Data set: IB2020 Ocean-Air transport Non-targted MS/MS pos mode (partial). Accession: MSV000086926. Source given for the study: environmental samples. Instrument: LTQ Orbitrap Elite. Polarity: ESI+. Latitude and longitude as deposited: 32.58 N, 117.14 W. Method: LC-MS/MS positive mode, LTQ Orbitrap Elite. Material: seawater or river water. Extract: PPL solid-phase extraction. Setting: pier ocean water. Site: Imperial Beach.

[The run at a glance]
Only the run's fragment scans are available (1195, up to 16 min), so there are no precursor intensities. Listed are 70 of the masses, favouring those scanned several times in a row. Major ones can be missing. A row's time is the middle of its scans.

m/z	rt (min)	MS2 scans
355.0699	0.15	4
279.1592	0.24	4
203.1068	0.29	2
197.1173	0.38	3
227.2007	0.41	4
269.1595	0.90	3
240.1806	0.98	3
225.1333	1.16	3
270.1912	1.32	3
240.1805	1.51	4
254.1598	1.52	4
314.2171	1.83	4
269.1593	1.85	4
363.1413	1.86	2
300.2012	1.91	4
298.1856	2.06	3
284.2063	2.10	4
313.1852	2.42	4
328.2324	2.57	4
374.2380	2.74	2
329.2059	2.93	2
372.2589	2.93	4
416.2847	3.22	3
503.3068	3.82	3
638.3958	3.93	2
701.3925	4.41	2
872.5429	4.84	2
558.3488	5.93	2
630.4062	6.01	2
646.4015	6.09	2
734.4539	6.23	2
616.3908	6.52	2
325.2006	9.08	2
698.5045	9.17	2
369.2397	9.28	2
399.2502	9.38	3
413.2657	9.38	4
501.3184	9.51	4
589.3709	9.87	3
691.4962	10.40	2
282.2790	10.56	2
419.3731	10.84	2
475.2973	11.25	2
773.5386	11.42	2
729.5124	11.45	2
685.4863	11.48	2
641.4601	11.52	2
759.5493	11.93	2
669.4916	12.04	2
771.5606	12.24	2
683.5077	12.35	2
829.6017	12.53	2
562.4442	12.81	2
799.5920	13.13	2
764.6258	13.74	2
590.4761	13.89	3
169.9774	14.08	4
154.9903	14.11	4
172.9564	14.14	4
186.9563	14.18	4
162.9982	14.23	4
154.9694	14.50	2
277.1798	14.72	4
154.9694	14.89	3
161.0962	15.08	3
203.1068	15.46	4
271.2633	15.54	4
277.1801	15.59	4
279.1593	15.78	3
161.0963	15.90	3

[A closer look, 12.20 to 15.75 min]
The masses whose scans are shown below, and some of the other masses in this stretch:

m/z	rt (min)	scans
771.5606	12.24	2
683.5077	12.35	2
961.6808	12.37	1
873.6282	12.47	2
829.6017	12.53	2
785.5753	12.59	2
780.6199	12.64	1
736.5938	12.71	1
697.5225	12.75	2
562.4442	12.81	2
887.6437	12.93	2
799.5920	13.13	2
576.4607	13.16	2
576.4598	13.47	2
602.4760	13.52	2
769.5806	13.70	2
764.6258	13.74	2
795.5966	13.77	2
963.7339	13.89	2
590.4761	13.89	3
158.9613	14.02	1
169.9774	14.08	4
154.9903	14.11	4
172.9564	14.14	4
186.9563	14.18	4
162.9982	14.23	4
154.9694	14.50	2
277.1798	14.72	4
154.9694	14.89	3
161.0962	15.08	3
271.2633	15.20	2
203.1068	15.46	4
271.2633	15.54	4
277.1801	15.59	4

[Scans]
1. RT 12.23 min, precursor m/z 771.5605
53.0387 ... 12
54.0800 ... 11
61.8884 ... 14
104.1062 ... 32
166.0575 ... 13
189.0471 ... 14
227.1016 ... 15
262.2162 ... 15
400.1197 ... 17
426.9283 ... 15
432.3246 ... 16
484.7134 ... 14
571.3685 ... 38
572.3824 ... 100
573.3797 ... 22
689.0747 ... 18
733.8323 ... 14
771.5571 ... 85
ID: By mass alone: 104.1062 C5H14NO+, 53.0387 C4H5+. Commonly read as 104.1062 (choline), though other structures fit.

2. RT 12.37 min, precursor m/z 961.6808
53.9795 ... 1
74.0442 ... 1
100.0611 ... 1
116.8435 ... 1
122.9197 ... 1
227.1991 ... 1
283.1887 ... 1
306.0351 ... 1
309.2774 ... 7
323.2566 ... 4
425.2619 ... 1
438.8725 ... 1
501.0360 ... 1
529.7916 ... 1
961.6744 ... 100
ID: Ion C50H98NaO15+, likely [M+Na]+ of C50H98O15; structure open. Estimated probability 0.81. Likely class: Glycerolipids. This ion alone may not settle the call.
Peaks:
  227.1991 C14H27O2+
  283.1887 C16H27O4+
  309.2774 C20H37O2+
  323.2566 C20H35O3+
  961.6744 C50H98NaO15+ (precursor)

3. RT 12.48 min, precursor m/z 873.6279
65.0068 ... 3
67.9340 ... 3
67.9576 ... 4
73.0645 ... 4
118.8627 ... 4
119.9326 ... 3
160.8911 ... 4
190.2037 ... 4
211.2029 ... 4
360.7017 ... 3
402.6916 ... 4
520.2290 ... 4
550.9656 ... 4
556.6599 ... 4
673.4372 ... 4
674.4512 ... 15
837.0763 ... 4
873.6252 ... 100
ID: Best ion formula, uncertain: C46H90NaO13+. This ion alone may not settle the call.

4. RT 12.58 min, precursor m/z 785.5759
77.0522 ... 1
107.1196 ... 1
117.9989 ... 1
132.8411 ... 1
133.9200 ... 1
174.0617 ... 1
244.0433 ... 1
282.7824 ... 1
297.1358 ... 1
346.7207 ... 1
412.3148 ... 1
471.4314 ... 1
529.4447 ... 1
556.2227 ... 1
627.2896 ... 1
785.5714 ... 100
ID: Best ion formula, uncertain: C42H82NaO11+. This ion alone may not settle the call.

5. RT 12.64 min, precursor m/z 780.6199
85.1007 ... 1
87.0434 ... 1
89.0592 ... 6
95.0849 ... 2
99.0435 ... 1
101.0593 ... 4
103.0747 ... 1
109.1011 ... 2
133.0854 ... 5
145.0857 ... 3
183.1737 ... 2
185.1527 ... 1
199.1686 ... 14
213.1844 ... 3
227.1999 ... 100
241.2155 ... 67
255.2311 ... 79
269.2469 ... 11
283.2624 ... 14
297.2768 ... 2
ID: Best ion formula, uncertain: C42H86NO11+. Estimated probability 0.65.
Chance of each structure for C42H82O11 [M+NH4]+:
  21% CCCCCCCCCCCCCC(=O)OCCOCCOCCOCCOCCOCCOCCOCCOC(=O)CCCCCCCCCCC (in silico)
  79% not listed
Peaks:
  101.0593 C5H9O2+
  199.1686 C12H23O2+
  227.1999 C14H27O2+
  241.2155 C15H29O2+
  255.2311 C16H31O2+
  269.2469 C17H33O2+
  283.2624 C18H35O2+

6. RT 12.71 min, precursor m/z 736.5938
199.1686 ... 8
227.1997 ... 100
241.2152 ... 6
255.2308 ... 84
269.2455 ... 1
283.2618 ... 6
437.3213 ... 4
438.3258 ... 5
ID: Ion C40H82NO10+, likely [M+NH4]+ of C40H78O10; structure open. Estimated probability 0.87. Likely class: Glycerolipids. A better scan would help confirm this.
Chance of each structure for C40H78O10 [M+NH4]+:
  15% CCCCCCCCCCCCCC(=O)OCCOCCOCCOCCOCCOCCOCCOC(=O)CCCCCCCCCCC (in silico)
  85% not listed
Peaks:
  199.1686 C12H23O2+
  227.1997 C14H27O2+
  241.2152 C15H29O2+
  255.2308 C16H31O2+
  283.2618 C18H35O2+

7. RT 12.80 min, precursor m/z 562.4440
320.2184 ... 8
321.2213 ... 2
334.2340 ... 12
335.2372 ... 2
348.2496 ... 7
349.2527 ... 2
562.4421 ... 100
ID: Ion C32H61NNaO5+, likely [M+Na]+ of C32H61NO5; structure open. Estimated probability 0.97. Likely class: Carboxylic acids and derivatives.
Chance of each structure for C32H61NO5 [M+Na]+:
  14% 2-(8-tetradecanoyloxyhexadecanoylamino)acetic acid, CCCCCCCCCCCCCC(=O)OC(CCCCCCCC)CCCCCCC(=O)NCC(=O)O
  7% CC(C)CCCCCCCCCCC(=O)OC(CCCCCCCCCCC(C)C)CC(=O)NCC(=O)O
  6% CCCCCCCCCCCCCC(=O)OC(CCCCCCCCCCCCC)CC(=O)NCC(=O)O (in silico)
  73% not listed
Peaks:
  320.2184 C17H31NNaO3+
  334.2340 C18H33NNaO3+
  348.2496 C19H35NNaO3+
  562.4421 C32H61NNaO5+ (precursor)

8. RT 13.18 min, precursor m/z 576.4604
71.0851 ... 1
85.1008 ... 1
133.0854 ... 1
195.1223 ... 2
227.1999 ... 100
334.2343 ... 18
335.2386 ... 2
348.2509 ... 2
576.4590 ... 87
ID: Ion C33H63NNaO5+, likely [M+Na]+ of C33H63NO5; structure open. Estimated probability 0.92. Likely class: Carboxylic acids and derivatives. A better scan would help confirm this.
Chance of each structure for C33H63NO5 [M+Na]+:
  26% Topostin B-553, CCCCCCCCCCCCCC(CC(=O)NCC(=O)O)OC(=O)CCCCCCCCCCCC(C)C
  24% NAGly 15:0/16:0, CCCCCCCCCCCCCCC(=O)OC(CCCCCCCC)CCCCCCC(=O)NCC(=O)O
  7% CC(C)CCCCCCCCCCCC(=O)OC(CCCCCCCCCCC(C)C)CC(=O)NCC(=O)O
  5% CC(C)CCCCCCCCCCCC(CC(=O)NCC(=O)O)OC(=O)CCCCCCCCCCC(C)C
  38% not listed
Peaks:
  227.1999 C14H27O2+
  334.2343 C18H33NNaO3+
  576.4590 C33H63NNaO5+ (precursor)

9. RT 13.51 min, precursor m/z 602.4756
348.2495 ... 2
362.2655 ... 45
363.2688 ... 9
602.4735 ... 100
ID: Ion C35H65NNaO5+, likely [M+Na]+ of C35H65NO5; structure open. Estimated probability 0.99. Likely class: Carboxylic acids and derivatives.
Chance of each structure for C35H65NO5 [M+Na]+:
  13% COC(=O)CNC(=O)CC(CCCCCCCCCCCC(C)C)OC(=O)CCC=CCCCCCCCC(C)C
  12% 2-[9-[(Z)-pentadec-9-enoyl]oxyoctadecanoylamino]acetic acid, CCCCCC=CCCCCCCCC(=O)OC(CCCCCCCCC)CCCCCCCC(=O)NCC(=O)O
  7% CC(C)CCCCCCCC=CCCC(=O)OC(CCCCCCCCCCCCC(C)C)CC(=O)NCC(=O)O (in silico)
  68% not listed
Peaks:
  348.2495 C19H35NNaO3+
  362.2655 C20H37NNaO3+
  602.4735 C35H65NNaO5+ (precursor)

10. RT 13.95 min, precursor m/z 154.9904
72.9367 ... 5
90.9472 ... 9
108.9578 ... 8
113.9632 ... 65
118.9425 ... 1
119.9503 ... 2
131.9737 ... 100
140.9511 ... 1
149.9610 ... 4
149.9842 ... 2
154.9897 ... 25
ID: Likely inorganic or metal-containing ion. Estimated probability 0.80.

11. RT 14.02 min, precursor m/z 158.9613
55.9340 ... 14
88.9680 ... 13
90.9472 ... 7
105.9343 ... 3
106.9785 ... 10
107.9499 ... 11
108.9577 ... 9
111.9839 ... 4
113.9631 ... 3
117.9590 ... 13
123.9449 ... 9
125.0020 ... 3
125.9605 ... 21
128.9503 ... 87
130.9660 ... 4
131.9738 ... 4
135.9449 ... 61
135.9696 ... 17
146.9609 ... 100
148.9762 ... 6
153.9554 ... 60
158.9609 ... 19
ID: Likely salt cluster ion. Estimated probability 0.80.

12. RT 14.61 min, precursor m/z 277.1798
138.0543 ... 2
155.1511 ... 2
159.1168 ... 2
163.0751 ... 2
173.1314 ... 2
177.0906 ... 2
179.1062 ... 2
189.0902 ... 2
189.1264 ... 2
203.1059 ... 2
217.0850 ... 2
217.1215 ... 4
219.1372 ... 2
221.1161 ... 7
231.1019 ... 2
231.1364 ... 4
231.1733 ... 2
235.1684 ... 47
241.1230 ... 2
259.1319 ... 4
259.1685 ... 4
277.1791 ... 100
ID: Composition C17H25O3+; not identified further. Estimated probability 0.99.
Peaks:
  159.1168 C12H15+
  163.0751 C10H11O2+
  173.1314 C13H17+
  179.1062 C11H15O2+ (loss of C6H10O)
  203.1059 C13H15O2+ (loss of C4H10O)
  217.1215 C14H17O2+ (loss of C3H8O)
  219.1372 C14H19O2+ (loss of C3H6O)
  221.1161 C13H17O3+ (loss of C4H8)
  231.1364 C15H19O2+ (loss of C2H6O)
  235.1684 C15H23O2+ (loss of C2H2O)
  259.1685 C17H23O2+ (loss of H2O)
  277.1791 C17H25O3+ (precursor)

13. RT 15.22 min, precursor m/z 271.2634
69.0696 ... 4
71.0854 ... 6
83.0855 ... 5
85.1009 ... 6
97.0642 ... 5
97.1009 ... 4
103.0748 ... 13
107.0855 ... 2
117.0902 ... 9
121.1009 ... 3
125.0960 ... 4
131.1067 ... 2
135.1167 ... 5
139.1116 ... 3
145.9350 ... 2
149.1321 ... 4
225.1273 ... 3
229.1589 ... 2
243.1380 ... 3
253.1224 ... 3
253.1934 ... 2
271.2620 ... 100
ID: Ion C17H35O2+, likely [M+H]+ of C17H34O2; structure open. Estimated probability 0.94.
Peaks:
  69.0696 C5H9+
  71.0854 C5H11+
  83.0855 C6H11+
  85.1009 C6H13+
  97.0642 C6H9O+
  97.1009 C7H13+
  103.0748 C5H11O2+
  107.0855 C8H11+
  117.0902 C6H13O2+
  121.1009 C9H13+
  125.0960 C8H13O+
  131.1067 C7H15O2+
  135.1167 C10H15+
  139.1116 C9H15O+
  149.1321 C11H17+
  271.2620 C17H35O2+ (precursor)

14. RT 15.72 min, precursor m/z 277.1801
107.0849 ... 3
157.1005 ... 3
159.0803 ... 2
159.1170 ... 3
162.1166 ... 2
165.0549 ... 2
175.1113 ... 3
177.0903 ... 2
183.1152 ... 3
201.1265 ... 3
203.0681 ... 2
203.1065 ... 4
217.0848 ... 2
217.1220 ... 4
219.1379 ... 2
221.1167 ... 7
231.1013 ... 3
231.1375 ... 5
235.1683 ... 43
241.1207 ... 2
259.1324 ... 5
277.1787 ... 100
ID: Composition C17H25O3+; not identified further. Estimated probability 0.99.
Chance of each structure for C17H24O3 [M+H]+:
  9% (2,6-ditert-butyl-4-formylphenyl) acetate, CC(=O)Oc1c(C(C)(C)C)cc(C=O)cc1C(C)(C)C
  6% 1-(3,5-ditert-butyl-4-hydroxyphenyl)propane-1,2-dione, CC(=O)C(=O)c1cc(C(C)(C)C)c(O)c(C(C)(C)C)c1
  4% (2,4-ditert-butyl-6-formylphenyl) acetate, CC(=O)Oc1c(C=O)cc(C(C)(C)C)cc1C(C)(C)C
  4% 3,5-Di-tert-butyl-4-hydroxycinnamic acid, (E)-, CC(C)(C)c1cc(C=CC(=O)O)cc(C(C)(C)C)c1O
  77% not listed
Peaks:
  107.0849 C8H11+
  157.1005 C12H13+
  159.0803 C11H11O+
  159.1170 C12H15+
  175.1113 C12H15O+
  177.0903 C11H13O2+
  183.1152 C14H15+
  201.1265 C14H17O+ (loss of C3H8O2)
  203.1065 C13H15O2+ (loss of C4H10O)
  217.1220 C14H17O2+ (loss of C3H8O)
  219.1379 C14H19O2+ (loss of C3H6O)
  221.1167 C13H17O3+ (loss of C4H8)
  231.1375 C15H19O2+ (loss of C2H6O)
  235.1683 C15H23O2+ (loss of C2H2O)
  277.1787 C17H25O3+ (precursor)

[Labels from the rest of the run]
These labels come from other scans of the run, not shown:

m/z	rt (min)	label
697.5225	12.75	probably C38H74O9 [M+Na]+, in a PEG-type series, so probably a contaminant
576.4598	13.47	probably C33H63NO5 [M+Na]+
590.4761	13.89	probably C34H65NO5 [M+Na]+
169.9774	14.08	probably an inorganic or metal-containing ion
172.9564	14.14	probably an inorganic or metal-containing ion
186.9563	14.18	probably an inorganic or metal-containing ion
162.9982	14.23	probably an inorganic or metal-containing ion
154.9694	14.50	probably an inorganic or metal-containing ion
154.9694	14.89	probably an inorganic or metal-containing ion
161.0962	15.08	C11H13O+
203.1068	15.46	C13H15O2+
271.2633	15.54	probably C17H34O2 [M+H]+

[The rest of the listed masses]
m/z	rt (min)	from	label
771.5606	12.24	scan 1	not assigned
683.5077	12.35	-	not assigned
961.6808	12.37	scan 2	probably C50H98O15 [M+Na]+, in a PEG-type series, so probably a contaminant
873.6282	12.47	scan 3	tentatively C46H90NaO13+, in a PEG-type series, so probably a contaminant
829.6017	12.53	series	likely a PEG-type polymer or detergent, one of a series with steps of C2H4O
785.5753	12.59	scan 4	tentatively C42H82NaO11+, in a PEG-type series, so probably a contaminant
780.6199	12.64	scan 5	tentatively C42H86NO11+
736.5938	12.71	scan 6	probably C40H78O10 [M+NH4]+
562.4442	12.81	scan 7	probably C32H61NO5 [M+Na]+
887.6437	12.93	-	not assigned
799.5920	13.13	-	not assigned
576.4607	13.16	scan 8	probably C33H63NO5 [M+Na]+
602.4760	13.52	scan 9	probably C35H65NO5 [M+Na]+
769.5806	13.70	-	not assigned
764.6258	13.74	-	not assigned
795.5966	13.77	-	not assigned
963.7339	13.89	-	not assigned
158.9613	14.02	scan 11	probably a salt cluster ion
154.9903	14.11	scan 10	probably an inorganic or metal-containing ion
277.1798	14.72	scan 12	C17H25O3+
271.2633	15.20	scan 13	probably C17H34O2 [M+H]+
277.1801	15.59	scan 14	C17H25O3+